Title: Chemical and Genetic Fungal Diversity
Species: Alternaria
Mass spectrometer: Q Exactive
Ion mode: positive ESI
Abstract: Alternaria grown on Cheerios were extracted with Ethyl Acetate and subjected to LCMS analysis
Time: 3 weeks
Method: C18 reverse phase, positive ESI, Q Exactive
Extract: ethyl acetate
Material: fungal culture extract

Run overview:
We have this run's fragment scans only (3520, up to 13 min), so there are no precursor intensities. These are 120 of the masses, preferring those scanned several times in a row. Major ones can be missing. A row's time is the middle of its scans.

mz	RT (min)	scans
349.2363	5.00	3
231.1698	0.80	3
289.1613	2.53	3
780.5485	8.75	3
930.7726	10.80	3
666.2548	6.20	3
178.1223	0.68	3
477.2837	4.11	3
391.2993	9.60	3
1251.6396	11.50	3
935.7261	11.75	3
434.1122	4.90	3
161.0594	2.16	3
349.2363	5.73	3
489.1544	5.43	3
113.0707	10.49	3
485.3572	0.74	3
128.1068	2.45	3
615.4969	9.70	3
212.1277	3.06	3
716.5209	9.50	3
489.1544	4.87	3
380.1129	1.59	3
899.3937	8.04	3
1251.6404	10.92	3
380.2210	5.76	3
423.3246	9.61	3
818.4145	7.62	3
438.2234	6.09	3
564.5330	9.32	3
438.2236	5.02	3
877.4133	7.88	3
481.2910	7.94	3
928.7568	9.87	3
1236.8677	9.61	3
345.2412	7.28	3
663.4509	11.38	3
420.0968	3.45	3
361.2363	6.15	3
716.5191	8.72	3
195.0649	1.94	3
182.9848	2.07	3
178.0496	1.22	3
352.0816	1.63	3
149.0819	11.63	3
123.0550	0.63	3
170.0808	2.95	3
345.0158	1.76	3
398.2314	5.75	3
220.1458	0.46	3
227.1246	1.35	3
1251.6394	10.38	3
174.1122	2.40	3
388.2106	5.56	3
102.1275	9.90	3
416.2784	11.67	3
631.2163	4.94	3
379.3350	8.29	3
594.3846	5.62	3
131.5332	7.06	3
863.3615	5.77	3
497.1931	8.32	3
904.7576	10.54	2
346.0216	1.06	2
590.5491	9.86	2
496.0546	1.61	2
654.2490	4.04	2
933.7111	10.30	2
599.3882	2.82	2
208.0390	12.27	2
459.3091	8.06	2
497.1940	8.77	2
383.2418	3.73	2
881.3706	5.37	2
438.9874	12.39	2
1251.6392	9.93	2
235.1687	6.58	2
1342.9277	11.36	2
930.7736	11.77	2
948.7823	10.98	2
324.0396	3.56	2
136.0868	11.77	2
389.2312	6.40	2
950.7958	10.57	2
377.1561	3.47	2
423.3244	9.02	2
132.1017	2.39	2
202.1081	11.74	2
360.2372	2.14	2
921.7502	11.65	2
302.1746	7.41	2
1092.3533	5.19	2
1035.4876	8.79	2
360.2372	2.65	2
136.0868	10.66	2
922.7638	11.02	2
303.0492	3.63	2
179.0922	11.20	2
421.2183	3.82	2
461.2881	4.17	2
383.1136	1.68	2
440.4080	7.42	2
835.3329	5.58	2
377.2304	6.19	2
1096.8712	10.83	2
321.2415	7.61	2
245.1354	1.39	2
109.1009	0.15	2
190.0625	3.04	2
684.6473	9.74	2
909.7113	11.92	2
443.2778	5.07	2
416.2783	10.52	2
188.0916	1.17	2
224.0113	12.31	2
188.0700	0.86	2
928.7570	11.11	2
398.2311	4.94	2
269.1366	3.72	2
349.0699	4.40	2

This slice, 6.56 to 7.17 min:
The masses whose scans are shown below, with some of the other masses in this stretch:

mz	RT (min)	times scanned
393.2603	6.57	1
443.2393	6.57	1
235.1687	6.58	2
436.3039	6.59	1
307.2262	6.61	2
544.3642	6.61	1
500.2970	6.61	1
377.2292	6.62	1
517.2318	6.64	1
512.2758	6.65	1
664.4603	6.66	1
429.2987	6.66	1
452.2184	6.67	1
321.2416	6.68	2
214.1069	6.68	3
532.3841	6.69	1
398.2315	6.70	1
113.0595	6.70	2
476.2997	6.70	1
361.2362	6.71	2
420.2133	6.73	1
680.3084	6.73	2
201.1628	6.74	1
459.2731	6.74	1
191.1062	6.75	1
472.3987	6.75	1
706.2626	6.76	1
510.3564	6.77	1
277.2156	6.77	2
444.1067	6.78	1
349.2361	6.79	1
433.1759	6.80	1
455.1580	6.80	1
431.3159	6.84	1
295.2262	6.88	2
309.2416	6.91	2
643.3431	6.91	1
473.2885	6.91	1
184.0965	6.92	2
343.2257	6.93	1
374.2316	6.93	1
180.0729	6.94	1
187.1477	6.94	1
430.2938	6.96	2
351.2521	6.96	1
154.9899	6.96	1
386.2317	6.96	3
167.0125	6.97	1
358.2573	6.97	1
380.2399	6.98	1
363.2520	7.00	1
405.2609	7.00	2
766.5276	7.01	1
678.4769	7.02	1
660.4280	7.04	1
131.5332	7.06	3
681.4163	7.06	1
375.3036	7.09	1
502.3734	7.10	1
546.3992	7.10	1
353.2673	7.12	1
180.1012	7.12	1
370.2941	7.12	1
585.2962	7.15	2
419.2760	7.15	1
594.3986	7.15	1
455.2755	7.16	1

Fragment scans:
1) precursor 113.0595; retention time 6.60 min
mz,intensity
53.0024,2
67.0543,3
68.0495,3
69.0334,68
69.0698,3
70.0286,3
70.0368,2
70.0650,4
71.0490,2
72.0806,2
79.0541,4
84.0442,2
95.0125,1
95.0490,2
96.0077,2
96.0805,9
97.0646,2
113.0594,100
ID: [M+H-H2O]+ of C6H10O3; best candidate, uncertain: (Hydroxyethyl)methacrylate, C=C(C)C(=O)OCCO.
Annotated peaks: 69.0334 C4H5O+ loss of C2H4O; 69.0698 C5H9+ loss of CO2; 113.0594 precursor
Structure candidates for C6H10O3 [M+H-H2O]+, most likely first: 0.67 (Hydroxyethyl)methacrylate, C=C(C)C(=O)OCCO; 0.33 other

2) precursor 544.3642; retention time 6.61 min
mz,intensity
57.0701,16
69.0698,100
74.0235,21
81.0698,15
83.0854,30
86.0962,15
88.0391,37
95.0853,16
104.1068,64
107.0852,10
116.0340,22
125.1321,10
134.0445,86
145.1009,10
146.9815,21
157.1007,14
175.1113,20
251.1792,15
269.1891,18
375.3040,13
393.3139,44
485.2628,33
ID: Tentative composition C32H50NO6+. This ion alone may not settle the call.
Annotated peaks: 57.0701 C4H9+; 69.0698 C5H9+; 74.0235 C2H4NO2+; 81.0698 C6H9+; 83.0854 C6H11+; 86.0962 C5H12N+; 88.0391 C3H6NO2+; 95.0853 C7H11+; 104.1068 C5H14NO+; 107.0852 C8H11+; 116.0340 C4H6NO3+; 125.1321 C9H17+; 134.0445 C4H8NO4+; 145.1009 C11H13+; 157.1007 C12H13+; 175.1113 C12H15O+; 251.1792 C19H23+; 269.1891 C19H25O+; 375.3040 C28H39+; 393.3139 C28H41O+

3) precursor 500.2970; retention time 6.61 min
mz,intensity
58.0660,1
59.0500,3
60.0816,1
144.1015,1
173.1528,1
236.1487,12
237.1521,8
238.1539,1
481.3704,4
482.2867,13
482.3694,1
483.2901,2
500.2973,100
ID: Losses from the precursor: H2O to 482.2867. By mass alone: 144.1015 C7H14NO2+. Formula: undetermined. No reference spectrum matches.

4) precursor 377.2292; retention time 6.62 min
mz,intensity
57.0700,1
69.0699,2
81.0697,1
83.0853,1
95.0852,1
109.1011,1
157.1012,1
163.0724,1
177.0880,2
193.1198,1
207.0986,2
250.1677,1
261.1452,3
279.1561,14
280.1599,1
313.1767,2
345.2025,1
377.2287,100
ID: C20H34NaO5+; most likely C20H34O5 as [M+Na]+. No structure assigned.
Annotated peaks: 57.0700 C4H9+; 69.0699 C5H9+; 81.0697 C6H9+; 83.0853 C6H11+; 109.1011 C8H13+; 157.1012 C12H13+; 163.0724 C8H12NaO2+; 177.0880 C9H14NaO2+; 207.0986 C10H16NaO3+; 261.1452 C14H22NaO3+; 279.1561 C14H24NaO4+ loss of C6H10O; 345.2025 C19H30NaO4+ loss of CH4O; 377.2287 precursor

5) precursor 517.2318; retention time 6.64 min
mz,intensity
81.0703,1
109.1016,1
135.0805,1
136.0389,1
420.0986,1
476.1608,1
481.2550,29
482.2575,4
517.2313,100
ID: C27H39ClNaO6+; most likely C27H39ClO6 as [M+Na]+. No structure assigned.
Annotated peaks: 481.2550 C27H38NaO6+ loss of HCl; 517.2313 precursor

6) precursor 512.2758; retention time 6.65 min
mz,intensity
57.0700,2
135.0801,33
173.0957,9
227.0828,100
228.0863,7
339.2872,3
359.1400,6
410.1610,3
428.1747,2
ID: Comes out with scan 5, and the two masses fit one molecule, C27H39ClO6, as [M+Na]+ there and [M+NH4]+ here. The ion is then C27H43ClNO6+.
Annotated peaks: 135.0801 C9H11O+; 173.0957 C12H13O+; 227.0828 C12H16ClO2+
Structure candidates for C27H39ClO6 [M+NH4]+, most likely first: 0.19 CCCCOCCOCC(O)COc1ccc(C(C)(C)c2ccc(OCC(O)CCl)cc2)cc1 (in silico); 0.81 other

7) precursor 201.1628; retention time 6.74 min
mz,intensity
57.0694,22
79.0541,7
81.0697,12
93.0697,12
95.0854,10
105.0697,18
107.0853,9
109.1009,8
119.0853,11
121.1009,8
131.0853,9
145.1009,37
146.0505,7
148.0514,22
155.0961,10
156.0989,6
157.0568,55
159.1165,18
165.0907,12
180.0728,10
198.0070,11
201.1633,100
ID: Tentative composition C15H21+.
Annotated peaks: 57.0694 C4H9+; 79.0541 C6H7+; 81.0697 C6H9+; 93.0697 C7H9+; 95.0854 C7H11+; 105.0697 C8H9+ loss of C7H12; 107.0853 C8H11+ loss of C7H10; 109.1009 C8H13+ loss of C7H8; 119.0853 C9H11+ loss of C6H10; 121.1009 C9H13+ loss of C6H8; 131.0853 C10H11+ loss of C5H10; 145.1009 C11H13+ loss of C4H8; 159.1165 C12H15+ loss of C3H6; 201.1633 precursor

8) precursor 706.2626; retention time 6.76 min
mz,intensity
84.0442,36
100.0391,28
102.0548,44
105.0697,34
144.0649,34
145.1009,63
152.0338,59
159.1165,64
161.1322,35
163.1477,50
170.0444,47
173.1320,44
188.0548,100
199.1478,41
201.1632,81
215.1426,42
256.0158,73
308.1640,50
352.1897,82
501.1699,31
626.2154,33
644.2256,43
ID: Candidate ion formulas, none certain: C41H40NO10+ 0.53. Top candidate: [M+H]+ of C41H39NO10. Under C41H40NO10+: peaks explained: 644.2256 C39H34NO8+, 626.2154 C39H32NO7+, 501.1699 C33H25O5+, 352.1897 C22H26NO3+, 308.1640 C20H22NO2+, 215.1426 C15H19O+, 201.1632 C15H21+, 199.1478 C15H19+, 188.0548 C7H10NO5+, 173.1320 C13H17+, 170.0444 C7H8NO4+, 163.1477 C12H19+, 161.1322 C12H17+, 159.1165 C12H15+, 152.0338 C7H6NO3+, 145.1009 C11H13+, 144.0649 C6H10NO3+, 105.0697 C8H9+, 102.0548 C4H8NO2+, 100.0391 C4H6NO2+, 84.0442 C4H6NO+. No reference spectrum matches.

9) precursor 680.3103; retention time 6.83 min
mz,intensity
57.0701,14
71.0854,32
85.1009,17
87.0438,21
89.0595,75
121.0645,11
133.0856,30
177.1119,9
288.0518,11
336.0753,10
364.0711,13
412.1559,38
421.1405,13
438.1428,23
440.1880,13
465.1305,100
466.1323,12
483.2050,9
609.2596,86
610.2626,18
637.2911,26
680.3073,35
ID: The ion is best explained as C30H50NO16+.
Annotated peaks: 57.0701 C4H9+; 71.0854 C5H11+; 85.1009 C6H13+; 87.0438 C4H7O2+; 89.0595 C4H9O2+; 121.0645 C8H9O+; 133.0856 C6H13O3+; 177.1119 C8H17O4+; 336.0753 C8H18NO13+; 364.0711 C9H18NO14+; 438.1428 C13H28NO15+; 483.2050 C20H35O13+; 609.2596 C26H43NO15+•; 637.2911 C28H47NO15+•; 680.3073 precursor

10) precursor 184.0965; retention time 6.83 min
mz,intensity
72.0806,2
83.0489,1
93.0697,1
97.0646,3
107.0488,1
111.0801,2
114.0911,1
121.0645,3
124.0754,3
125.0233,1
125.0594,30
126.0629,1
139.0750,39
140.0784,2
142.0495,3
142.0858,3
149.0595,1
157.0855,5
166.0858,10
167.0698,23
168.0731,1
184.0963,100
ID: C9H14NO3+; most likely C9H13NO3 as [M+H]+. No structure assigned.
Annotated peaks: 72.0806 C4H10N+; 97.0646 C6H9O+ loss of C3H5NO2; 111.0801 C7H11O+ loss of C2H3NO2; 121.0645 C8H9O+ loss of CH5NO2; 124.0754 C7H10NO+ loss of C2H4O2; 125.0594 C7H9O2+ loss of C2H5NO; 139.0750 C8H11O2+ loss of CH3NO; 142.0495 C6H8NO3+ loss of C3H6; 142.0858 C7H12NO2+ loss of C2H2O; 157.0855 C8H13O3+ loss of HCN; 166.0858 C9H12NO2+ loss of H2O; 167.0698 C9H11O3+ loss of NH3; 184.0963 precursor
Structure candidates for C9H13NO3 [M+H]+, most likely first: 0.15 3-Aipta, CC(=O)C1=C(O)C(C(C)C)NC1=O; 0.85 other

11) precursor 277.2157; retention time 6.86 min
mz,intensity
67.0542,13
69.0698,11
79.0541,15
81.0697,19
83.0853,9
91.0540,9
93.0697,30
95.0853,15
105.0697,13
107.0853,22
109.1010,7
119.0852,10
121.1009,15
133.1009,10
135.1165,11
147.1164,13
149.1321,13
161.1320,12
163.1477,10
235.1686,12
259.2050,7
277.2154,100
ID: The ion is C18H29O2+.
Annotated peaks: 67.0542 C5H7+; 69.0698 C5H9+; 79.0541 C6H7+; 81.0697 C6H9+; 83.0853 C6H11+; 91.0540 C7H7+; 93.0697 C7H9+; 95.0853 C7H11+; 105.0697 C8H9+; 107.0853 C8H11+; 109.1010 C8H13+; 119.0852 C9H11+; 121.1009 C9H13+; 133.1009 C10H13+; 135.1165 C10H15+; 147.1164 C11H15+; 149.1321 C11H17+; 161.1320 C12H17+; 163.1477 C12H19+; 235.1686 C15H23O2+ loss of C3H6; 259.2050 C18H27O+ loss of H2O; 277.2154 precursor

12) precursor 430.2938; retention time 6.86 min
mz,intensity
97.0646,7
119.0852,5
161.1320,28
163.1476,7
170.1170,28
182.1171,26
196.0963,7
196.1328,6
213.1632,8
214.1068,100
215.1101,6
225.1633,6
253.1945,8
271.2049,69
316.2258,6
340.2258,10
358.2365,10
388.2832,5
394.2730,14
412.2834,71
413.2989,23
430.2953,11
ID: [M+H]+ of C26H39NO4; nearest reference CCC(C)c1c(O)c(C(=O)C2C3C(C)CC(C)CC3C=CC2C2(C)OC2C)c(O)n1C, or a close isomer.
Annotated peaks: 97.0646 C6H9O+; 119.0852 C9H11+; 161.1320 C12H17+; 163.1476 C12H19+; 170.1170 C9H16NO2+; 182.1171 C10H16NO2+; 196.0963 C10H14NO3+; 196.1328 C11H18NO2+; 213.1632 C16H21+; 214.1068 C10H16NO4+; 225.1633 C17H21+; 316.2258 C20H30NO2+; 340.2258 C22H30NO2+ loss of C4H10O2; 358.2365 C22H32NO3+ loss of C4H8O; 388.2832 C24H38NO3+ loss of C2H2O; 394.2730 C26H36NO2+ loss of 2 H2O; 412.2834 C26H38NO3+ loss of H2O; 430.2953 precursor

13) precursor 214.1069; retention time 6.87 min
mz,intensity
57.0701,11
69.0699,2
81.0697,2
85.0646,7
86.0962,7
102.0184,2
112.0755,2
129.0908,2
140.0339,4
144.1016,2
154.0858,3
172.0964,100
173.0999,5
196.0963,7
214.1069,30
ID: The ion is C10H16NO4+. May be an in-source fragment.
Annotated peaks: 57.0701 C4H9+; 85.0646 C5H9O+; 86.0962 C5H12N+; 140.0339 C6H6NO3+ loss of C4H10O; 172.0964 C8H14NO3+ loss of C2H2O; 196.0963 C10H14NO3+ loss of H2O; 214.1069 precursor

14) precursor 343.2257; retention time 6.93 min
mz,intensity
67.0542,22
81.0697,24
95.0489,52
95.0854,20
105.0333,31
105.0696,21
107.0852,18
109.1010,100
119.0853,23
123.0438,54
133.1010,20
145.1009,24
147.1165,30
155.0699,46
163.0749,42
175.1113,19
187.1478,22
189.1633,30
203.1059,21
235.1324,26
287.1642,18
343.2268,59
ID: The ion is C22H31O3+.
Annotated peaks: 67.0542 C5H7+; 81.0697 C6H9+; 95.0489 C6H7O+; 95.0854 C7H11+; 105.0333 C7H5O+; 105.0696 C8H9+; 107.0852 C8H11+; 109.1010 C8H13+; 119.0853 C9H11+; 123.0438 C7H7O2+; 133.1010 C10H13+; 145.1009 C11H13+; 147.1165 C11H15+; 155.0699 C8H11O3+; 163.0749 C10H11O2+; 175.1113 C12H15O+; 187.1478 C14H19+; 189.1633 C14H21+; 203.1059 C13H15O2+; 235.1324 C14H19O3+; 287.1642 C18H23O3+ loss of C4H8; 343.2268 precursor

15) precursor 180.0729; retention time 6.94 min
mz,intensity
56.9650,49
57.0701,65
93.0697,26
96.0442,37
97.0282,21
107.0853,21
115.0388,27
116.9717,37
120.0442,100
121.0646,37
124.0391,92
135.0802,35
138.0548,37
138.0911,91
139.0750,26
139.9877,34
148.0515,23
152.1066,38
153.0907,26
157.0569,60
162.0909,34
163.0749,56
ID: By mass alone: 107.0853 C8H11+, 97.0282 C5H5O2+, 96.0442 C5H6NO+, 57.0701 C4H9+. Formula: undetermined. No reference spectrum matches.

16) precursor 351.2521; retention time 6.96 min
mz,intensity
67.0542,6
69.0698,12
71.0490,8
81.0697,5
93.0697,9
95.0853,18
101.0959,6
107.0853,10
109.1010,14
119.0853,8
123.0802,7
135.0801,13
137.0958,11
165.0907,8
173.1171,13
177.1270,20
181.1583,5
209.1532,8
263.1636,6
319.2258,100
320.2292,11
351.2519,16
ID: C21H35O4+; most likely C21H34O4 as [M+H]+. No structure assigned.
Annotated peaks: 67.0542 C5H7+; 69.0698 C5H9+; 71.0490 C4H7O+; 81.0697 C6H9+; 93.0697 C7H9+; 95.0853 C7H11+; 101.0959 C6H13O+; 107.0853 C8H11+; 109.1010 C8H13+; 119.0853 C9H11+; 123.0802 C8H11O+; 135.0801 C9H11O+; 137.0958 C9H13O+; 165.0907 C10H13O2+; 173.1171 C9H17O3+; 177.1270 C12H17O+; 181.1583 C12H21O+; 209.1532 C13H21O2+; 263.1636 C16H23O3+ loss of C5H12O; 319.2258 C20H31O3+ loss of CH4O; 351.2519 precursor

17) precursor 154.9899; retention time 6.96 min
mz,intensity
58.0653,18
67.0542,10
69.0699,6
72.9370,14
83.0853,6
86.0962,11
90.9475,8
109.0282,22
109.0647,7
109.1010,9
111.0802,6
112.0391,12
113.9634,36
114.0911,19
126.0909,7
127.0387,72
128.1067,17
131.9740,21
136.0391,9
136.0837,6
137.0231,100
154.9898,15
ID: Reads as iron adduct ion (FeC4H7N2O+). A better scan would help confirm this.

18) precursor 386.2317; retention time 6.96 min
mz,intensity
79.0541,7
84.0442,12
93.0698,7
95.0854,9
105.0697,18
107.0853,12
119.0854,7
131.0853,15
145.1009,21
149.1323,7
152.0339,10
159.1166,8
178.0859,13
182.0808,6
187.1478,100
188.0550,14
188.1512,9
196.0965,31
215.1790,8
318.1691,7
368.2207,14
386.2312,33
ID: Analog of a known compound (CC=CC=CC1C=CC2CC(C)CCC2C1(C)C(=O)c1c(O)[nH]c(C(C)O)c1O); mass difference -14.0157, -CH2. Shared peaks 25, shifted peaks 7. That gives C23H31NO4 ([M+H]+). Most simply one CH2 fewer (demethylated form or lower homolog), position undetermined. Treat the relationship as a lead only.
Annotated peaks: 79.0541 C6H7+; 84.0442 C4H6NO+; 93.0698 C7H9+; 95.0854 C7H11+; 105.0697 C8H9+; 107.0853 C8H11+; 119.0854 C9H11+; 131.0853 C10H11+; 145.1009 C11H13+; 149.1323 C11H17+; 152.0339 C7H6NO3+; 159.1166 C12H15+; 178.0859 C10H12NO2+; 182.0808 C9H12NO3+; 187.1478 C14H19+; 196.0965 C10H14NO3+; 318.1691 C18H24NO4+ loss of C5H8; 368.2207 C23H30NO3+ loss of H2O; 386.2312 precursor

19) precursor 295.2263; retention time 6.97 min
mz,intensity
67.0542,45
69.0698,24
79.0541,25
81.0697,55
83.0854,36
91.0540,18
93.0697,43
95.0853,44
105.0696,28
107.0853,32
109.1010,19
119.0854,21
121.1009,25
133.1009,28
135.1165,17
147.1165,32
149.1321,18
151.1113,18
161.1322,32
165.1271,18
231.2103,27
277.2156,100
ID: The ion is C18H31O3+.
Annotated peaks: 67.0542 C5H7+; 69.0698 C5H9+; 79.0541 C6H7+; 81.0697 C6H9+; 83.0854 C6H11+; 91.0540 C7H7+; 93.0697 C7H9+; 95.0853 C7H11+; 105.0696 C8H9+; 107.0853 C8H11+; 109.1010 C8H13+; 119.0854 C9H11+; 121.1009 C9H13+; 133.1009 C10H13+; 135.1165 C10H15+; 147.1165 C11H15+; 149.1321 C11H17+; 151.1113 C10H15O+; 161.1322 C12H17+; 165.1271 C11H17O+; 231.2103 C17H27+ loss of CH2O2 + H2O; 277.2156 C18H29O2+ loss of H2O

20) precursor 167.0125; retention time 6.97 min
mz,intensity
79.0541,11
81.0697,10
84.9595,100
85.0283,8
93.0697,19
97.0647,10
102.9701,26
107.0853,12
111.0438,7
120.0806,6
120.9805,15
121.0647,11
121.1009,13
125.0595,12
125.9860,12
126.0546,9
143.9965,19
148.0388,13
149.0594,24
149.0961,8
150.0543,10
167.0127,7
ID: Likely inorganic or metal-containing ion. A better scan would help confirm this.

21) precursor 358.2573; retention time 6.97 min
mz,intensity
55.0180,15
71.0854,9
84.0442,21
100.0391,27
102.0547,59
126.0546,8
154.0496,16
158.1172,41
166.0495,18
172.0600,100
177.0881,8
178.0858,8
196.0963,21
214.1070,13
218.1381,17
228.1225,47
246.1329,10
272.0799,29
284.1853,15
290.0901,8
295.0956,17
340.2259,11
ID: Tentative composition C19H36NO5+.
Annotated peaks: 55.0180 C3H3O+; 71.0854 C5H11+; 84.0442 C4H6NO+; 100.0391 C4H6NO2+; 102.0547 C4H8NO2+; 126.0546 C6H8NO2+; 154.0496 C7H8NO3+; 158.1172 C8H16NO2+; 166.0495 C8H8NO3+; 172.0600 C7H10NO4+; 178.0858 C10H12NO2+; 196.0963 C10H14NO3+; 214.1070 C10H16NO4+; 218.1381 C10H20NO4+; 228.1225 C11H18NO4+; 246.1329 C11H20NO5+; 284.1853 C15H26NO4+ loss of C4H10O

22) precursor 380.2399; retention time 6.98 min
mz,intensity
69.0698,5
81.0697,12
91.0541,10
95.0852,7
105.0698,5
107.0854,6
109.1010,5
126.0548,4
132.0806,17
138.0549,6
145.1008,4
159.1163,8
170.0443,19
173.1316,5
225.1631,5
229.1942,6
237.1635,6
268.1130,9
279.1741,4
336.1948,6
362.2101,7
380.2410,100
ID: Tentative composition C19H35NNaO5+. This ion alone may not settle the call.
Annotated peaks: 69.0698 C5H9+; 81.0697 C6H9+; 91.0541 C7H7+; 95.0852 C7H11+; 105.0698 C8H9+; 107.0854 C8H11+; 109.1010 C8H13+; 126.0548 C6H8NO2+; 132.0806 C9H10N+; 138.0549 C7H8NO2+; 145.1008 C11H13+; 159.1163 C12H15+; 170.0443 C7H8NO4+; 173.1316 C13H17+; 225.1631 C17H21+; 229.1942 C17H25+; 237.1635 C18H21+; 380.2410 precursor

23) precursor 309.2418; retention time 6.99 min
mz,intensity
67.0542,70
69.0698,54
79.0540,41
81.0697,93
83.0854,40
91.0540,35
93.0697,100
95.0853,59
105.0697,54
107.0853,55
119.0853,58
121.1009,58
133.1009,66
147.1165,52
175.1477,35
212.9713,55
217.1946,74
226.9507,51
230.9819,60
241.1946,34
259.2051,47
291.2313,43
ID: The ion is C19H33O3+.
Annotated peaks: 67.0542 C5H7+; 69.0698 C5H9+; 79.0540 C6H7+; 81.0697 C6H9+; 83.0854 C6H11+; 91.0540 C7H7+; 93.0697 C7H9+; 95.0853 C7H11+; 105.0697 C8H9+; 107.0853 C8H11+; 119.0853 C9H11+; 121.1009 C9H13+; 133.1009 C10H13+; 147.1165 C11H15+; 175.1477 C13H19+; 217.1946 C16H25+ loss of C3H8O3; 241.1946 C18H25+; 259.2051 C18H27O+; 291.2313 C19H31O2+ loss of H2O

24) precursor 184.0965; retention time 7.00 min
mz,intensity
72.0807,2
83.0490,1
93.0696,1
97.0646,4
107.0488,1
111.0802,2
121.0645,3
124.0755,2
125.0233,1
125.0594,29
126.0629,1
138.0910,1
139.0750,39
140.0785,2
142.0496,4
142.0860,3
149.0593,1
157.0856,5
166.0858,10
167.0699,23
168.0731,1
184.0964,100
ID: C9H14NO3+; most likely C9H13NO3 as [M+H]+. No structure assigned.
Annotated peaks: 72.0807 C4H10N+; 97.0646 C6H9O+ loss of C3H5NO2; 111.0802 C7H11O+ loss of C2H3NO2; 121.0645 C8H9O+ loss of CH5NO2; 124.0755 C7H10NO+ loss of C2H4O2; 125.0594 C7H9O2+ loss of C2H5NO; 139.0750 C8H11O2+ loss of CH3NO; 142.0496 C6H8NO3+ loss of C3H6; 142.0860 C7H12NO2+ loss of C2H2O; 157.0856 C8H13O3+ loss of HCN; 166.0858 C9H12NO2+ loss of H2O; 167.0699 C9H11O3+ loss of NH3; 184.0964 precursor
Structure candidates for C9H13NO3 [M+H]+, most likely first: 0.15 3-Aipta, CC(=O)C1=C(O)C(C(C)C)NC1=O; 0.85 other

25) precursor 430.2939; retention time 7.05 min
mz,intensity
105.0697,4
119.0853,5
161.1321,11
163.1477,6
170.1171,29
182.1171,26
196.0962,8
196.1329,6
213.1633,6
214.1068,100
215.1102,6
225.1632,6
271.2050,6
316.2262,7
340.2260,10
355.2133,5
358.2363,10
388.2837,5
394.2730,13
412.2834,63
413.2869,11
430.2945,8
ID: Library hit: CCC(C)c1c(O)c(C(=O)C2C3C(C)CC(C)CC3C=CC2C2(C)OC2C)c(O)n1C; C26H39NO4; [M+H]+.
Annotated peaks: 105.0697 C8H9+; 119.0853 C9H11+; 161.1321 C12H17+; 163.1477 C12H19+; 170.1171 C9H16NO2+ (piece *c1c(O)c(C(C)CC)n(C)c1O); 182.1171 C10H16NO2+; 196.0962 C10H14NO3+ (piece *C(=O)c1c(O)c(C(C)CC)n(C)c1O); 196.1329 C11H18NO2+; 213.1633 C16H21+; 214.1068 C10H16NO4+; 225.1632 C17H21+; 316.2262 C20H30NO2+; 340.2260 C22H30NO2+ loss of C4H10O2; 358.2363 C22H32NO3+ (piece *C1C=CC2CC(C)CC(C)C2C1C(=O)c1c(O)c(C(C)CC)n(C)c1O); 388.2837 C24H38NO3+ loss of C2H2O; 394.2730 C26H36NO2+ loss of 2 H2O; 412.2834 C26H38NO3+ loss of H2O; 430.2945 precursor

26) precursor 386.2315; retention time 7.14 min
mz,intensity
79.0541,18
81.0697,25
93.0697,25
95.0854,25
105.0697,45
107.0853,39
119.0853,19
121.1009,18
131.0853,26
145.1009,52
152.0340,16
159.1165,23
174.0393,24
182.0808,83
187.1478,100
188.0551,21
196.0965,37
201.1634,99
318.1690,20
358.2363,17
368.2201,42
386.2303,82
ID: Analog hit: a known compound | CC=CC=CC1C=CC2CC(C)CCC2C1(C)C(=O)c1c(O)[nH]c(C(C)O)c1O | [M+H]+ | delta -14.0157 | -CH2. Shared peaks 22, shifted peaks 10. Ion C23H32NO4+, neutral C23H31NO4. Treat the relationship as a lead only.
Annotated peaks: 79.0541 C6H7+; 81.0697 C6H9+; 93.0697 C7H9+; 95.0854 C7H11+; 105.0697 C8H9+; 107.0853 C8H11+; 119.0853 C9H11+; 121.1009 C9H13+; 131.0853 C10H11+; 145.1009 C11H13+; 152.0340 C7H6NO3+; 159.1165 C12H15+; 182.0808 C9H12NO3+; 187.1478 C14H19+; 196.0965 C10H14NO3+; 201.1634 C15H21+; 318.1690 C18H24NO4+ loss of C5H8; 368.2201 C23H30NO3+ loss of H2O; 386.2303 precursor

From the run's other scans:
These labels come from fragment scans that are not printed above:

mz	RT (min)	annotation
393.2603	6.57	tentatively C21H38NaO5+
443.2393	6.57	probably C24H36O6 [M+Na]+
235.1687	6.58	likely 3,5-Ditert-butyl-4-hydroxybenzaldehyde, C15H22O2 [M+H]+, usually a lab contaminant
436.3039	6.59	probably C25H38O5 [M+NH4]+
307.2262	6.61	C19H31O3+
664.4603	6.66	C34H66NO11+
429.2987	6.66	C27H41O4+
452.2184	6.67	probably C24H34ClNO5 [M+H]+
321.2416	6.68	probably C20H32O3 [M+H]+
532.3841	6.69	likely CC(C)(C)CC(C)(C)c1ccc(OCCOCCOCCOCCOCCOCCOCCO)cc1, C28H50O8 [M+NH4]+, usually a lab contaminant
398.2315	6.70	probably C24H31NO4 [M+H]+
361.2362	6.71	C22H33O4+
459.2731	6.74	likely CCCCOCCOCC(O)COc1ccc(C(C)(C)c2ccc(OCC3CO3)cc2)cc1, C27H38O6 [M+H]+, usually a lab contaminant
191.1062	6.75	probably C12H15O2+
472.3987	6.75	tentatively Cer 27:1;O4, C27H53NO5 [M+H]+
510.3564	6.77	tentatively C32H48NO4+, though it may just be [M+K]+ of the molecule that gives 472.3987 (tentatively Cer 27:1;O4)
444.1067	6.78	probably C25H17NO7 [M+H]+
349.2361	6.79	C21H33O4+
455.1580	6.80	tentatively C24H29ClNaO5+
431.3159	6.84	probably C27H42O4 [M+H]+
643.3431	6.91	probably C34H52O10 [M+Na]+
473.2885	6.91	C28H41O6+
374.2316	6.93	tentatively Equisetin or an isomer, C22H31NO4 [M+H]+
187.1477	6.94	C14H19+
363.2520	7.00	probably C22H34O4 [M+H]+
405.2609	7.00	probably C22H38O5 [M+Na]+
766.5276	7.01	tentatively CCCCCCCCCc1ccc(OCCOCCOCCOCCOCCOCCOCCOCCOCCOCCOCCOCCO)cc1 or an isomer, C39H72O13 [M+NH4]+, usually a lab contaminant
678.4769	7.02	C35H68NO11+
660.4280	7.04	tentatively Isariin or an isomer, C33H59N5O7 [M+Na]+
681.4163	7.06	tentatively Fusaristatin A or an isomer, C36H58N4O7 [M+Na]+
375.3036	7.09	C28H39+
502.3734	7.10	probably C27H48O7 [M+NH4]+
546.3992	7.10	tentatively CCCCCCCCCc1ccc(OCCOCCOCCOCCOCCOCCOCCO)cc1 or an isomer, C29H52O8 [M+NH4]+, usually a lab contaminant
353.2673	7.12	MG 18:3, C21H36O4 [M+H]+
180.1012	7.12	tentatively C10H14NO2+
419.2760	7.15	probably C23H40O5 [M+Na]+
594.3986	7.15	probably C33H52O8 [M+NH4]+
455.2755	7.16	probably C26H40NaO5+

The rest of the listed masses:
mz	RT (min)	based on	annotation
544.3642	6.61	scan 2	tentatively C32H50NO6+
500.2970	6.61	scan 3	unknown
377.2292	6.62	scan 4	probably C20H34O5 [M+Na]+
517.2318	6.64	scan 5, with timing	probably [M+Na]+ of the molecule that gives 512.2758 (C27H39ClO6)
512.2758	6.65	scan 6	probably C27H39ClO6 [M+NH4]+
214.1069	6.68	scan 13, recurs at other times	C10H16NO4+ (perhaps background, or a peak's tail)
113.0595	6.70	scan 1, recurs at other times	tentatively (Hydroxyethyl)methacrylate, C6H10O3 [M+H-H2O]+, usually a lab contaminant (perhaps background, or a peak's tail)
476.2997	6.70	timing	probably [M+NH4]+ of the molecule that gives 459.2731 (C27H38O6), usually a lab contaminant
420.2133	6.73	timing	probably [M+Na]+ of the molecule that gives 398.2315 (C24H31NO4)
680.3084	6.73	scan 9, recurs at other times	C30H50NO16+ (perhaps background, or a peak's tail)
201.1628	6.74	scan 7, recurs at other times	tentatively C15H21+ (perhaps background, or a peak's tail)
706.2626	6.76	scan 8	unknown
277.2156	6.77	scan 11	C18H29O2+
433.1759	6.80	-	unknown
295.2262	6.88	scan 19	C18H31O3+
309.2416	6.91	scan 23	C19H33O3+
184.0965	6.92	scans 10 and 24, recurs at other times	probably C9H13NO3 [M+H]+ (perhaps background, or a peak's tail)
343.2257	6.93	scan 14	C22H31O3+
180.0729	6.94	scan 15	unknown
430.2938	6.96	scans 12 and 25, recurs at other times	putatively CCC(C)c1c(O)c(C(=O)C2C3C(C)CC(C)CC3C=CC2C2(C)OC2C)c(O)n1C, C26H39NO4 [M+H]+ (perhaps background, or a peak's tail)
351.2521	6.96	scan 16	probably C21H34O4 [M+H]+
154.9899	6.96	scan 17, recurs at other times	probably an iron adduct ion (perhaps background, or a peak's tail)
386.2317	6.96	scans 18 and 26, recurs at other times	probably C23H31NO4 [M+H]+ (perhaps background, or a peak's tail)
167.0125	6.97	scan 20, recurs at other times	probably an inorganic or metal-containing ion (perhaps background, or a peak's tail)
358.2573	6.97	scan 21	tentatively C19H36NO5+
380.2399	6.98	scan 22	tentatively C19H35NNaO5+
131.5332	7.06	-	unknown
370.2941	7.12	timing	probably [M+NH4]+ of the molecule that gives 353.2673 (MG 18:3)
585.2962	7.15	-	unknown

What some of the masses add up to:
- At 6.65 min, 2 masses probably come from one molecule, C27H39ClO6: 512.2758 [M+NH4]+ and 517.2318 [M+Na]+.
- At 6.70 min, 2 masses probably come from one molecule, C24H31NO4: 398.2315 [M+H]+ and 420.2133 [M+Na]+.
- At 6.74 min, 2 masses probably come from one molecule, likely CCCCOCCOCC(O)COc1ccc(C(C)(C)c2ccc(OCC3CO3)cc2)cc1 (C27H38O6), usually a lab contaminant: 459.2731 [M+H]+ and 476.2997 [M+NH4]+.
- At 7.12 min, 2 masses probably come from one molecule, MG 18:3 (C21H36O4): 353.2673 [M+H]+ and 370.2941 [M+NH4]+.